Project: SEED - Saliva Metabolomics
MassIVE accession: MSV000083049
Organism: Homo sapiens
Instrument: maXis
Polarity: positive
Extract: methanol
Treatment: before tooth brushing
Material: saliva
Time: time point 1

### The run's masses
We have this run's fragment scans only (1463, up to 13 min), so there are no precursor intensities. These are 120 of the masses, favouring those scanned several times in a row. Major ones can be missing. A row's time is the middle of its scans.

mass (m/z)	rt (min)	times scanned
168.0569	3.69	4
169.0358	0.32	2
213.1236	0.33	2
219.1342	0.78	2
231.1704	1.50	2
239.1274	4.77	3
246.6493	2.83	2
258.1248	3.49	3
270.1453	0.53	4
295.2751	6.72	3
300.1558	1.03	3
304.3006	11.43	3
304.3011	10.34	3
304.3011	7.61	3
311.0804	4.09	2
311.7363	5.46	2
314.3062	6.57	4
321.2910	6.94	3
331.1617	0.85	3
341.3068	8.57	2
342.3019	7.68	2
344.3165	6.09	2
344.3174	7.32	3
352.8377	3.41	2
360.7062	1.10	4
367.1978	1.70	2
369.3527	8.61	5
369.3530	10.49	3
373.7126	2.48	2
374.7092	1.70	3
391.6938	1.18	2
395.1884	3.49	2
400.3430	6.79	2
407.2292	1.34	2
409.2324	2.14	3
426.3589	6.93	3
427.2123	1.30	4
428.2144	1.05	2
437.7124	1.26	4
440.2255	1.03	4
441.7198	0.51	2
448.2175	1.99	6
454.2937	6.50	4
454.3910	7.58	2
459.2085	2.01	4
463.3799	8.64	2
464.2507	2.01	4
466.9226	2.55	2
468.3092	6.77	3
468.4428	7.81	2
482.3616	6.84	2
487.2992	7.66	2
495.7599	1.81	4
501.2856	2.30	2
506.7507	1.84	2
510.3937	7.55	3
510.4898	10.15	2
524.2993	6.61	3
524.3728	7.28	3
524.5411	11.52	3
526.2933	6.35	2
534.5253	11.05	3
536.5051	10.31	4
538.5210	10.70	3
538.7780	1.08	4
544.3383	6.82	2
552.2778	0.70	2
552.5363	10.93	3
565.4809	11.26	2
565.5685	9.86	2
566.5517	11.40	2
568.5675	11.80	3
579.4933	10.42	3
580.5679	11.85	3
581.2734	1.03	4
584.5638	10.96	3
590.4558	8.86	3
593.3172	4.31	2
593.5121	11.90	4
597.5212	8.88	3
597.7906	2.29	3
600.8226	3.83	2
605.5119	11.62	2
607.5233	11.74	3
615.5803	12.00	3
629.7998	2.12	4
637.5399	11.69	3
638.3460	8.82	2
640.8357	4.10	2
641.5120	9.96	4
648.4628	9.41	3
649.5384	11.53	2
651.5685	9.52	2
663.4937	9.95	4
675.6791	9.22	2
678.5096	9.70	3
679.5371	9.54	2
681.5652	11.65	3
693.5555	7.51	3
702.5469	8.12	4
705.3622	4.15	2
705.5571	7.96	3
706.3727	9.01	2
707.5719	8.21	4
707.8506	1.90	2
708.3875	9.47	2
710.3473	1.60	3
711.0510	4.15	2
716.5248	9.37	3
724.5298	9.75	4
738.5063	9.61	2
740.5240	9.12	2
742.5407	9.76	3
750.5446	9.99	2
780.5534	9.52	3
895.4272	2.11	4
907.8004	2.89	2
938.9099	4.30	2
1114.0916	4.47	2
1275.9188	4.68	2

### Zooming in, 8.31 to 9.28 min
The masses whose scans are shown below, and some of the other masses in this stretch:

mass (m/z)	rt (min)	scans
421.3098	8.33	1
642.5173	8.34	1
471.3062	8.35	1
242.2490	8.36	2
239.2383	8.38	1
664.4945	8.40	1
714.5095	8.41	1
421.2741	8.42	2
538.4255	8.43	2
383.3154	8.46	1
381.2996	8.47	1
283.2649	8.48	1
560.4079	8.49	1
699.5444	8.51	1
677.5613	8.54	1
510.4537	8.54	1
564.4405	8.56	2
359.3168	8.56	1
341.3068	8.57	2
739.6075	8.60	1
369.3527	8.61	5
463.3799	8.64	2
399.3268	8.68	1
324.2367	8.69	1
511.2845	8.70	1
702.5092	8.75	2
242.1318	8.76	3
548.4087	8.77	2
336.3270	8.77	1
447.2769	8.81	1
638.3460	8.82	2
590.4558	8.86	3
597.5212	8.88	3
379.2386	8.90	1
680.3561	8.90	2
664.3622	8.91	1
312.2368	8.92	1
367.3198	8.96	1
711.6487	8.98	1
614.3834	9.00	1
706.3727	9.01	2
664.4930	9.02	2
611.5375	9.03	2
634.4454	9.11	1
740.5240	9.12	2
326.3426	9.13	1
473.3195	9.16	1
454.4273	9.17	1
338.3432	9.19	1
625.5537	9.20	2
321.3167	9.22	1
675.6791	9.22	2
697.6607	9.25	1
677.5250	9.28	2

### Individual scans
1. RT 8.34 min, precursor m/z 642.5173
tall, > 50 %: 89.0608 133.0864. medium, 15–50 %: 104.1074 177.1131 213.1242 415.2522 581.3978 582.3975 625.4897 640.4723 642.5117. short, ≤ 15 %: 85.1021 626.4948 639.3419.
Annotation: C33H72NO10+; most likely C33H68O10 as [M+NH4]+. No structure assigned. Likely class: Organooxygen compounds.
Structure candidates for C33H68O10 [M+NH4]+, most likely first:
CCCCCCCCCCCCCCCOCCOCCOCCOCCOCCOCCOCCOCCOCCO: 0.43
CCCCCCCCCCCCCOCC(CC)OCCOCCOCCOCCOCCOCCOCCOCCO: 0.08
something else: 0.49
Peaks:
m/z 642.5117 C33H72NO10+ (precursor)
m/z 625.4897 C33H69O10+
m/z 177.1131 C8H17O4+
m/z 133.0864 C6H13O3+
m/z 89.0608 C4H9O2+
m/z 85.1021 C6H13+

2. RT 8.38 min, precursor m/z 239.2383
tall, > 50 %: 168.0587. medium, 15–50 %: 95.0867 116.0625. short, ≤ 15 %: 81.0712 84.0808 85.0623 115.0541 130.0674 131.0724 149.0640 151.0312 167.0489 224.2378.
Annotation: No annotation.

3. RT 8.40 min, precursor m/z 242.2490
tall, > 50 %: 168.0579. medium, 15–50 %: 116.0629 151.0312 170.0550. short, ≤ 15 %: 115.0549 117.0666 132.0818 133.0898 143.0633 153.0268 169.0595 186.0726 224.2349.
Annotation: Unassigned.

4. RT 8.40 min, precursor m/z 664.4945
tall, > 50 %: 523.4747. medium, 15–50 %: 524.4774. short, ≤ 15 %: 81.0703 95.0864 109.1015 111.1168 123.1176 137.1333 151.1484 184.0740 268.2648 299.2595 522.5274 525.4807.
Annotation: Lipid: PE 30:0 (C35H70NO8P, [M+H]+). Sum composition; the individual chains are not resolved.
Peaks:
m/z 523.4747 C33H63O4+
m/z 522.5274 C34H68NO2+
m/z 299.2595 C18H35O3+
m/z 268.2648 C17H34NO+
m/z 109.1015 C8H13+

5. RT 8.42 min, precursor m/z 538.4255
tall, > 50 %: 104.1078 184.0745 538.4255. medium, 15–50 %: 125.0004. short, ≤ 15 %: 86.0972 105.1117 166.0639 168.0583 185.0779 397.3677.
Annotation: A weak lead: LPC O-20:0, C28H60NO6P, [M+H]+.
Peaks:
m/z 538.4255 C28H61NO6P+ (precursor)
m/z 184.0745 C5H15NO4P+
m/z 125.0004 C2H6O4P+
m/z 104.1078 C5H14NO+
m/z 86.0972 C5H12N+

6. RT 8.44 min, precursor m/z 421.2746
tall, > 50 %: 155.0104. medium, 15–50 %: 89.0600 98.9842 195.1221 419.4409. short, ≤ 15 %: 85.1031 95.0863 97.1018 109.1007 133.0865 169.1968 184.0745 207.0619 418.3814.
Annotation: Ion formula probably C21H42O6P+. A better scan would help confirm this.
Peaks:
m/z 155.0104 C3H8O5P+
m/z 109.1007 C8H13+
m/z 98.9842 H4O4P+
m/z 97.1018 C7H13+
m/z 95.0863 C7H11+

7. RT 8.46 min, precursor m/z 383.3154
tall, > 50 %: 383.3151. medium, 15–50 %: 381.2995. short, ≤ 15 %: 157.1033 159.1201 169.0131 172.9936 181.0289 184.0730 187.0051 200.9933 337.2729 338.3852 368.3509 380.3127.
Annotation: Precursor loses C2H6O to 337.2729. Tentative formulas, best first: C23H43O4+ 0.20.

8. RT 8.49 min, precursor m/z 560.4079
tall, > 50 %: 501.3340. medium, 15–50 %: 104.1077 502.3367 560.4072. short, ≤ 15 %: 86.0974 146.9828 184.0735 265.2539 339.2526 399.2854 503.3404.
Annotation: Comes out with scan 5, and the two masses fit one molecule, C28H60NO6P, as [M+H]+ there and [M+Na]+ here. Likely the lipid LPC O-20:0 (C28H60NO6P, [M+Na]+).
Peaks:
m/z 560.4072 C28H60NNaO6P+ (precursor)
m/z 501.3340 C25H51NaO6P+
m/z 146.9828 C2H5NaO4P+
m/z 104.1077 C5H14NO+
m/z 86.0974 C5H12N+

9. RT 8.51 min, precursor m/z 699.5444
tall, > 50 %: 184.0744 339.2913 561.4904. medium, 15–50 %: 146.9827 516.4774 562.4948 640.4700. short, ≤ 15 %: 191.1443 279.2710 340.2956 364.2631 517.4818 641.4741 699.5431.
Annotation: Ion formula C37H77N2NaO6P+; adduct and structure open. This ion alone may not settle the call.
Peaks:
m/z 699.5431 C37H77N2NaO6P+ (precursor)
m/z 640.4700 C34H68NNaO6P+
m/z 191.1443 C13H19O+
m/z 146.9827 C2H5NaO4P+

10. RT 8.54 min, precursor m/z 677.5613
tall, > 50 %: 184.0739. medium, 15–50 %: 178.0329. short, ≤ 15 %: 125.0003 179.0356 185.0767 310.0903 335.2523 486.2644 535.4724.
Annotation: [M+H]+ of SM 32:0;O2, C37H77N2O6P (rule-based lipid annotation).
Peaks:
m/z 184.0739 C5H15NO4P+

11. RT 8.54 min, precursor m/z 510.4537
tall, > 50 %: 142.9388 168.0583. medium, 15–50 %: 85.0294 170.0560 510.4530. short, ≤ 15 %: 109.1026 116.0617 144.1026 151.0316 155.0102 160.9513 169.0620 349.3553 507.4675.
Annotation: Fragments with one fitting formula: 170.0560 C6H8N3O3+, 85.0294 C4H5O2+.

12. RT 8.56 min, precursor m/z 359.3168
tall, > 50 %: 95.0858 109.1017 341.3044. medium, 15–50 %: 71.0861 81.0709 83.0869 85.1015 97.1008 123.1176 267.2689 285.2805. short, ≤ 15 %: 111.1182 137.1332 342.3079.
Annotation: [M+H]+ of MG 18:0, C21H42O4; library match, given at the level the spectrum supports.
Peaks:
m/z 341.3044 C21H41O3+
m/z 285.2805 C18H37O2+
m/z 267.2689 C18H35O+
m/z 137.1332 C10H17+
m/z 123.1176 C9H15+
m/z 109.1017 C8H13+
m/z 97.1008 C7H13+
m/z 95.0858 C7H11+
m/z 85.1015 C6H13+
m/z 81.0709 C6H9+
m/z 71.0861 C5H11+

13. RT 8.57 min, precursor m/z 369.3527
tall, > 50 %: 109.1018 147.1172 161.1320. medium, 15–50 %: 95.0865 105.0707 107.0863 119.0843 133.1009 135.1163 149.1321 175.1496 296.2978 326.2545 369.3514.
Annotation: Tentatively 5-beta-cholestan-3-beta,6-beta-diol, CC(C)CCCC(C)C1CCC2C3CC(O)C4CC(O)CCC4(C)C3CCC12C or a related isomer (C27H48O2, [M+H-2H2O]+).
Peaks:
m/z 369.3514 C27H45+ (precursor)
m/z 175.1496 C13H19+
m/z 161.1320 C12H17+
m/z 149.1321 C11H17+
m/z 147.1172 C11H15+
m/z 135.1163 C10H15+
m/z 133.1009 C10H13+
m/z 109.1018 C8H13+
m/z 107.0863 C8H11+
m/z 105.0707 C8H9+
m/z 95.0865 C7H11+

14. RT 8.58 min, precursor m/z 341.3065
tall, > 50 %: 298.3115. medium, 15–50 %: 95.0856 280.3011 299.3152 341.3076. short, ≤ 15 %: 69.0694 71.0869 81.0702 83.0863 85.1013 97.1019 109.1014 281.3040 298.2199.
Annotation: Ion formula probably C21H41O3+. A better scan would help confirm this. Some main peaks are unassigned, so the spectrum may be mixed.

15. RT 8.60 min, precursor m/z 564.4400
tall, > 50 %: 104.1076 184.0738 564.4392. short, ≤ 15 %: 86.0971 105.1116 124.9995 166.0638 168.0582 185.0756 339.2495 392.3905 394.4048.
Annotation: A weak lead: LPC O-22:1, C30H62NO6P, [M+H]+.
Peaks:
m/z 564.4392 C30H63NO6P+ (precursor)
m/z 184.0738 C5H15NO4P+
m/z 124.9995 C2H6O4P+
m/z 104.1076 C5H14NO+
m/z 86.0971 C5H12N+

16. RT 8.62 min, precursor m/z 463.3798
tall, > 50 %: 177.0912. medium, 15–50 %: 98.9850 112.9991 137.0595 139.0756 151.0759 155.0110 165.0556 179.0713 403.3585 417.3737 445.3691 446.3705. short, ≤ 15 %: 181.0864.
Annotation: Ion formula probably C29H51O4+.
Peaks:
m/z 445.3691 C29H49O3+
m/z 417.3737 C28H49O2+
m/z 403.3585 C27H47O2+
m/z 181.0864 C10H13O3+
m/z 179.0713 C10H11O3+
m/z 177.0912 C11H13O2+
m/z 165.0556 C9H9O3+
m/z 151.0759 C9H11O2+
m/z 139.0756 C8H11O2+
m/z 137.0595 C8H9O2+

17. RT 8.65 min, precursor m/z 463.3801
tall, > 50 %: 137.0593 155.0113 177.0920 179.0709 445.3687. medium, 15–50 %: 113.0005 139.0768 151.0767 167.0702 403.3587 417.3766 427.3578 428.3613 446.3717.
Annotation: Precursor loses H2O to 445.3687, 2 H2O to 427.3578, C2H4O2 to 403.3587.

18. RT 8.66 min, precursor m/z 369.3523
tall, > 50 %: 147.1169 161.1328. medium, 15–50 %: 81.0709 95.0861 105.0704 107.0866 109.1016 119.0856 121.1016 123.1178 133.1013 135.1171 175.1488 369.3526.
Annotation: Ion formula C27H45+; adduct and structure open.
Peaks:
m/z 369.3526 C27H45+ (precursor)
m/z 175.1488 C13H19+
m/z 161.1328 C12H17+
m/z 147.1169 C11H15+
m/z 135.1171 C10H15+
m/z 133.1013 C10H13+
m/z 123.1178 C9H15+
m/z 121.1016 C9H13+
m/z 119.0856 C9H11+
m/z 109.1016 C8H13+
m/z 107.0866 C8H11+
m/z 105.0704 C8H9+
m/z 95.0861 C7H11+
m/z 81.0709 C6H9+

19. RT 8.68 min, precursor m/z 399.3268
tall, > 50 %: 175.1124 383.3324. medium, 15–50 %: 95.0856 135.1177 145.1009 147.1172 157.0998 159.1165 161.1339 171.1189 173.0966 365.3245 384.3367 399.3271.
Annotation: Ion formula C27H43O2+; adduct and structure open. Likely class: Steroids and steroid derivatives.
Peaks:
m/z 399.3271 C27H43O2+ (precursor)
m/z 175.1124 C12H15O+
m/z 173.0966 C12H13O+
m/z 161.1339 C12H17+
m/z 159.1165 C12H15+
m/z 147.1172 C11H15+
m/z 145.1009 C11H13+
m/z 135.1177 C10H15+
m/z 95.0856 C7H11+

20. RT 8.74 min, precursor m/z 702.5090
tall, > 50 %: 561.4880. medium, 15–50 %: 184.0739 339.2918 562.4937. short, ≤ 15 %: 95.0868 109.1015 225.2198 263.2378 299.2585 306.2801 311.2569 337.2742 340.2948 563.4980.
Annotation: Ion formula C38H73NO8P+; adduct and structure open.
Peaks:
m/z 561.4880 C36H65O4+
m/z 339.2918 C21H39O3+
m/z 306.2801 C20H36NO+
m/z 263.2378 C18H31O+
m/z 184.0739 C5H15NO4P+
m/z 109.1015 C8H13+
m/z 95.0868 C7H11+

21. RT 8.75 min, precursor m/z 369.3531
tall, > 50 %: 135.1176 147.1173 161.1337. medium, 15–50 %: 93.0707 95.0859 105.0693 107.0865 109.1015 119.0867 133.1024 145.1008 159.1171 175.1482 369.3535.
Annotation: Ion formula C27H45+; adduct and structure open. Likely class: Steroids and steroid derivatives.
Peaks:
m/z 369.3535 C27H45+ (precursor)
m/z 175.1482 C13H19+
m/z 161.1337 C12H17+
m/z 159.1171 C12H15+
m/z 147.1173 C11H15+
m/z 145.1008 C11H13+
m/z 135.1176 C10H15+
m/z 133.1024 C10H13+
m/z 119.0867 C9H11+
m/z 109.1015 C8H13+
m/z 107.0865 C8H11+
m/z 105.0693 C8H9+
m/z 95.0859 C7H11+
m/z 93.0707 C7H9+

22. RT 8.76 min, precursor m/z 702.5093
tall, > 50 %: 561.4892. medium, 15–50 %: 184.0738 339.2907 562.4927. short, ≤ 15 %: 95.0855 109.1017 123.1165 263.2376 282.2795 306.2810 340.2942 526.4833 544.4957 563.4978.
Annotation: Ion formula C38H73NO8P+; adduct and structure open. Likely class: Glycerophospholipids.
Peaks:
m/z 561.4892 C36H65O4+
m/z 544.4957 C32H66NO5+
m/z 526.4833 C32H64NO4+
m/z 339.2907 C21H39O3+
m/z 306.2810 C20H36NO+
m/z 282.2795 C18H36NO+
m/z 263.2376 C18H31O+
m/z 184.0738 C5H15NO4P+
m/z 109.1017 C8H13+
m/z 95.0855 C7H11+

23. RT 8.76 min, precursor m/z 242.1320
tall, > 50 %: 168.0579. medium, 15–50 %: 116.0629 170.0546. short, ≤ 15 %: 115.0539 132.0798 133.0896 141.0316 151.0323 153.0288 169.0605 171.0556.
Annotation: threo-Dihydrobupropion, CC(NC(C)(C)C)C(O)c1cccc(Cl)c1 or a close isomer (C13H20ClNO, [M+H]+). Likely class: Benzene and substituted derivatives.
Structure candidates for C13H20ClNO [M+H]+, most likely first:
threo-Dihydrobupropion, CC(NC(C)(C)C)C(O)c1cccc(Cl)c1: 0.46
something else: 0.54
Peaks:
m/z 168.0579 C9H11ClN+
m/z 116.0629 C9H8+•
m/z 115.0539 C9H7+

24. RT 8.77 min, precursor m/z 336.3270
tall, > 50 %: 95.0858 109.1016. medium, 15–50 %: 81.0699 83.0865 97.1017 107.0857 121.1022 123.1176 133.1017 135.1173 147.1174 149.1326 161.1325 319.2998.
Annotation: C22H42NO+; most likely C22H41NO as [M+H]+. No structure assigned.
Peaks:
m/z 319.2998 C22H39O+
m/z 161.1325 C12H17+
m/z 149.1326 C11H17+
m/z 147.1174 C11H15+
m/z 135.1173 C10H15+
m/z 133.1017 C10H13+
m/z 123.1176 C9H15+
m/z 121.1022 C9H13+
m/z 109.1016 C8H13+
m/z 107.0857 C8H11+
m/z 97.1017 C7H13+
m/z 95.0858 C7H11+
m/z 83.0865 C6H11+
m/z 81.0699 C6H9+

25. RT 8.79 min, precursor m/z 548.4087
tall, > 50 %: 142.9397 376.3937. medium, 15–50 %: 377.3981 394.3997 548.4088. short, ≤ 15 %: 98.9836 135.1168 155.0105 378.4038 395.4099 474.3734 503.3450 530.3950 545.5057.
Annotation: Likely the lipid LPE O-24:2 (C29H58NO6P, [M+H]+).

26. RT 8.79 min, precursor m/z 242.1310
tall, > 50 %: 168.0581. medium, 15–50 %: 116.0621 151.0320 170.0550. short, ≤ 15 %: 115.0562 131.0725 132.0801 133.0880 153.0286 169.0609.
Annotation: threo-Dihydrobupropion, CC(NC(C)(C)C)C(O)c1cccc(Cl)c1 or a close isomer (C13H20ClNO, [M+H]+).
Structure candidates for C13H20ClNO [M+H]+, most likely first:
threo-Dihydrobupropion, CC(NC(C)(C)C)C(O)c1cccc(Cl)c1: 0.46
something else: 0.54
Peaks:
m/z 168.0581 C9H11ClN+
m/z 116.0621 C9H8+•

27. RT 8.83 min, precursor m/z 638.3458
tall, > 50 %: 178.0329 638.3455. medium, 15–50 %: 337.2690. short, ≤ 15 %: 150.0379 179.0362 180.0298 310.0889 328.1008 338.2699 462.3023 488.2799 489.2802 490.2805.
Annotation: Best formula C34H45F2N7OS as [M+H]+; not identified further.
Peaks:
m/z 638.3455 C34H46F2N7OS+ (precursor)
m/z 180.0298 C6H8F2NOS+
m/z 178.0329 C9H8NOS+

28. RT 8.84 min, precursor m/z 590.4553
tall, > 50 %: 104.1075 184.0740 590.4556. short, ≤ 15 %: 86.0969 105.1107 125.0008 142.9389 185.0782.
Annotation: A weak lead: LPC O-24:2, C32H64NO6P, [M+H]+.
Peaks:
m/z 590.4556 C32H65NO6P+ (precursor)
m/z 184.0740 C5H15NO4P+
m/z 125.0008 C2H6O4P+
m/z 104.1075 C5H14NO+
m/z 86.0969 C5H12N+

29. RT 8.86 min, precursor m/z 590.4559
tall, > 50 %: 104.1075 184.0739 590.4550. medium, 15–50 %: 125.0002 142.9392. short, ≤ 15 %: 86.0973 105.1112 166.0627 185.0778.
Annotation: A weak lead: LPC O-24:2, C32H64NO6P, [M+H]+.
Peaks:
m/z 590.4550 C32H65NO6P+ (precursor)
m/z 184.0739 C5H15NO4P+
m/z 125.0002 C2H6O4P+
m/z 104.1075 C5H14NO+
m/z 86.0973 C5H12N+

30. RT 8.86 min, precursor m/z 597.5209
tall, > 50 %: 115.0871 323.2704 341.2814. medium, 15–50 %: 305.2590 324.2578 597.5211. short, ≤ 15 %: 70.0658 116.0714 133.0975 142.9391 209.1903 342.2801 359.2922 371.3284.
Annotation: C35H69N2O5+; most likely C35H68N2O5 as [M+H]+. No structure assigned.
Structure candidates for C35H68N2O5 [M+H]+, most likely first:
CCCCCCCCCCCCCCCC(=O)OC(CCCCCCCCCCC)CC(=O)NC(CCCN)C(=O)O (in silico): 0.19
CCCCCCCCCCCCCCCC(=O)OC(CCCCCC)CCCCCCC(=O)NC(CCCN)C(=O)O: 0.04
CCCCCCCCCCCCCCCC(=O)NCCCC(NC(=O)CC(O)CCCCCCCCCCC)C(=O)O (in silico): 0.03
something else: 0.74
Peaks:
m/z 597.5211 C35H69N2O5+ (precursor)
m/z 371.3284 C21H43N2O3+
m/z 359.2922 C19H39N2O4+
m/z 341.2814 C19H37N2O3+
m/z 324.2578 C22H32N2+•
m/z 323.2704 C19H35N2O2+
m/z 305.2590 C19H33N2O+
m/z 209.1903 C14H25O+
m/z 133.0975 C5H13N2O2+
m/z 116.0714 C5H10NO2+
m/z 115.0871 C5H11N2O+
m/z 70.0658 C4H8N+

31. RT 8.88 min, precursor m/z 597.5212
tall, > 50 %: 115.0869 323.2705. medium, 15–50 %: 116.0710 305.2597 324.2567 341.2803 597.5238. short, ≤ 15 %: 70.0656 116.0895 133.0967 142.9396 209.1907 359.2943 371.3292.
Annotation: C35H69N2O5+; most likely C35H68N2O5 as [M+H]+. No structure assigned.
Structure candidates for C35H68N2O5 [M+H]+, most likely first:
CCCCCCCCCCCCCCCC(=O)OC(CCCCCCCCCCC)CC(=O)NC(CCCN)C(=O)O (in silico): 0.19
CCCCCCCCCCCCCCCC(=O)OC(CCCCCC)CCCCCCC(=O)NC(CCCN)C(=O)O: 0.04
CCCCCCCCCCCCCCCC(=O)NCCCC(NC(=O)CC(O)CCCCCCCCCCC)C(=O)O (in silico): 0.03
something else: 0.74
Peaks:
m/z 597.5238 C35H69N2O5+ (precursor)
m/z 371.3292 C21H43N2O3+
m/z 341.2803 C19H37N2O3+
m/z 324.2567 C22H32N2+•
m/z 323.2705 C19H35N2O2+
m/z 305.2597 C19H33N2O+
m/z 209.1907 C14H25O+
m/z 133.0967 C5H13N2O2+
m/z 116.0710 C5H10NO2+
m/z 115.0869 C5H11N2O+
m/z 70.0656 C4H8N+

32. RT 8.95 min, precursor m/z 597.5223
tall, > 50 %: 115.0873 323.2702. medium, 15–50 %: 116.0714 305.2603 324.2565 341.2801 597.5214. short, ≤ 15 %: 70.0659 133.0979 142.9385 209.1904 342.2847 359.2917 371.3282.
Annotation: C35H69N2O5+; most likely C35H68N2O5 as [M+H]+. No structure assigned.
Structure candidates for C35H68N2O5 [M+H]+, most likely first:
CCCCCCCCCCCCCCCC(=O)OC(CCCCCCCCCCC)CC(=O)NC(CCCN)C(=O)O (in silico): 0.19
CCCCCCCCCCCCCCCC(=O)OC(CCCCCC)CCCCCCC(=O)NC(CCCN)C(=O)O: 0.04
CCCCCCCCCCCCCCCC(=O)NCCCC(NC(=O)CC(O)CCCCCCCCCCC)C(=O)O (in silico): 0.03
something else: 0.74
Peaks:
m/z 597.5214 C35H69N2O5+ (precursor)
m/z 371.3282 C21H43N2O3+
m/z 359.2917 C19H39N2O4+
m/z 341.2801 C19H37N2O3+
m/z 324.2565 C22H32N2+•
m/z 323.2702 C19H35N2O2+
m/z 305.2603 C19H33N2O+
m/z 209.1904 C14H25O+
m/z 133.0979 C5H13N2O2+
m/z 116.0714 C5H10NO2+
m/z 115.0873 C5H11N2O+
m/z 70.0659 C4H8N+

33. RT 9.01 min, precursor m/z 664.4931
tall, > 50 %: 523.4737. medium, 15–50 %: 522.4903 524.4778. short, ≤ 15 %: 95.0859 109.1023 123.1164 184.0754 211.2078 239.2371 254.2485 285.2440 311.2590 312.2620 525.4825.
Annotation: Fragments are those of a phosphatidylethanolamine. Mass fits PE 30:0, C35H70NO8P, as [M+H]+.
Peaks:
m/z 523.4737 C33H63O4+
m/z 522.4903 C33H64NO3+
m/z 254.2485 C16H32NO+
m/z 239.2371 C16H31O+
m/z 95.0859 C7H11+

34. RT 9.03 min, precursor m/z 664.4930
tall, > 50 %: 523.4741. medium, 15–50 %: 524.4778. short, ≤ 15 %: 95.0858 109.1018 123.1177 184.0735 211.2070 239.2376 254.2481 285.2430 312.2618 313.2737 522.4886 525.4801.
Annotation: Level 3: PE 30:0 | C35H70NO8P | [M+H]+.
Peaks:
m/z 523.4741 C33H63O4+
m/z 522.4886 C33H64NO3+
m/z 285.2430 C17H33O3+
m/z 254.2481 C16H32NO+
m/z 239.2376 C16H31O+
m/z 211.2070 C14H27O+

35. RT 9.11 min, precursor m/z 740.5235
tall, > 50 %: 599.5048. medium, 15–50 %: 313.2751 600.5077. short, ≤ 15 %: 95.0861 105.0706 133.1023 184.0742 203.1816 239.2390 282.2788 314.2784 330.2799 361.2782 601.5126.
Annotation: Ion formula C41H75NO8P+; adduct and structure open.
Peaks:
m/z 599.5048 C39H67O4+
m/z 330.2799 C22H36NO+
m/z 313.2751 C19H37O3+
m/z 184.0742 C5H15NO4P+

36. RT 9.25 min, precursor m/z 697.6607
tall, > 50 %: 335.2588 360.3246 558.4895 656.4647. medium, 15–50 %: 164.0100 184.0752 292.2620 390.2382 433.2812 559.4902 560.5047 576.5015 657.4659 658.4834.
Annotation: Ion formula probably C44H86N2NaO2+. This ion alone may not settle the call. Some main peaks are unassigned, so the spectrum may be mixed.

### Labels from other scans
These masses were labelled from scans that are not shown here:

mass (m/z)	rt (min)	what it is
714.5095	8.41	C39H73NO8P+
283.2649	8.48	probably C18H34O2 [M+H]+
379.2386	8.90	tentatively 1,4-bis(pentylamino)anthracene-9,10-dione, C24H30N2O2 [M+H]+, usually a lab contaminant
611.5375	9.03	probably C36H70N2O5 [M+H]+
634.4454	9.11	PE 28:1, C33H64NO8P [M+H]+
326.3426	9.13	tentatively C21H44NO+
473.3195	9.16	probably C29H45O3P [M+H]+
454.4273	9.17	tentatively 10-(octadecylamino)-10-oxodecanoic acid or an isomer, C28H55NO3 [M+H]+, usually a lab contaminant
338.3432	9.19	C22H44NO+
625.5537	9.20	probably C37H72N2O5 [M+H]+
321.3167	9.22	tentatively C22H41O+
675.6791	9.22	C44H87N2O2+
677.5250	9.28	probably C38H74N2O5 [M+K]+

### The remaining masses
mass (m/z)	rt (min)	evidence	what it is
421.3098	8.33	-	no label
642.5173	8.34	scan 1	probably C33H68O10 [M+NH4]+
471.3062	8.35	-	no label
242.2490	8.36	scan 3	no label
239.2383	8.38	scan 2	no label
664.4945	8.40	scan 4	PE 30:0, C35H70NO8P [M+H]+
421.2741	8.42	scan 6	tentatively C21H42O6P+
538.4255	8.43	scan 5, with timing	probably [M+H]+ of the molecule that gives 560.4079 (likely LPC O-20:0)
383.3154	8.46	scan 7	no label
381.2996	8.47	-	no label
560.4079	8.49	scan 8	likely LPC O-20:0, C28H60NO6P [M+Na]+
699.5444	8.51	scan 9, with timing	probably [M+Na]+ of the molecule that gives 677.5613 (SM 32:0;O2)
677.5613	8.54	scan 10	SM 32:0;O2, C37H77N2O6P [M+H]+
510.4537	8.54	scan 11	no label
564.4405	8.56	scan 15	tentatively LPC O-22:1, C30H62NO6P [M+H]+
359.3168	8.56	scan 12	putatively MG 18:0, C21H42O4 [M+H]+
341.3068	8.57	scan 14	tentatively C21H41O3+ (the spectrum may be mixed)
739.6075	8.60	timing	probably [2M+Na]+ of the molecule that gives 359.3168 (putatively MG 18:0)
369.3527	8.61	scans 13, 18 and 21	tentatively 5-beta-cholestan-3-beta,6-beta-diol or an isomer, C27H48O2 [M+H-2H2O]+
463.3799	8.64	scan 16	tentatively C29H51O4+
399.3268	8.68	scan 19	C27H43O2+
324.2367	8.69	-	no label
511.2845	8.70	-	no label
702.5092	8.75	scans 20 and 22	C38H73NO8P+
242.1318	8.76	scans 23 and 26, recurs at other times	threo-Dihydrobupropion or an isomer, C13H20ClNO [M+H]+ (perhaps background, or a peak's tail)
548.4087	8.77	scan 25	likely LPE O-24:2, C29H58NO6P [M+H]+
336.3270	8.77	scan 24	probably C22H41NO [M+H]+
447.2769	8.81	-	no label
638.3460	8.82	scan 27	probably C34H45F2N7OS [M+H]+
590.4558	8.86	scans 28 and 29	tentatively LPC O-24:2, C32H64NO6P [M+H]+
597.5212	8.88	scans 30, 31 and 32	probably C35H68N2O5 [M+H]+
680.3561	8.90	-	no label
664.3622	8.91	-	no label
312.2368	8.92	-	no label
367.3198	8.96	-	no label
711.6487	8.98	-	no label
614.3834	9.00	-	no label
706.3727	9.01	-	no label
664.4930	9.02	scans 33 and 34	PE 30:0, C35H70NO8P [M+H]+
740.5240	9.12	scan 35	C41H75NO8P+
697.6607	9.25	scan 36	tentatively C44H86N2NaO2+ (the spectrum may be mixed)

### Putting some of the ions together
- At 8.49 min, 2 masses probably come from one molecule, likely LPC O-20:0 (C28H60NO6P): 560.4079 [M+Na]+ and 538.4255 [M+H]+.
- At 8.54 min, 2 masses probably come from one molecule, SM 32:0;O2 (C37H77N2O6P): 677.5613 [M+H]+ and 699.5444 [M+Na]+.
- At 8.56 min, 2 masses probably come from one molecule, putatively MG 18:0 (C21H42O4): 359.3168 [M+H]+ and 739.6075 [2M+Na]+.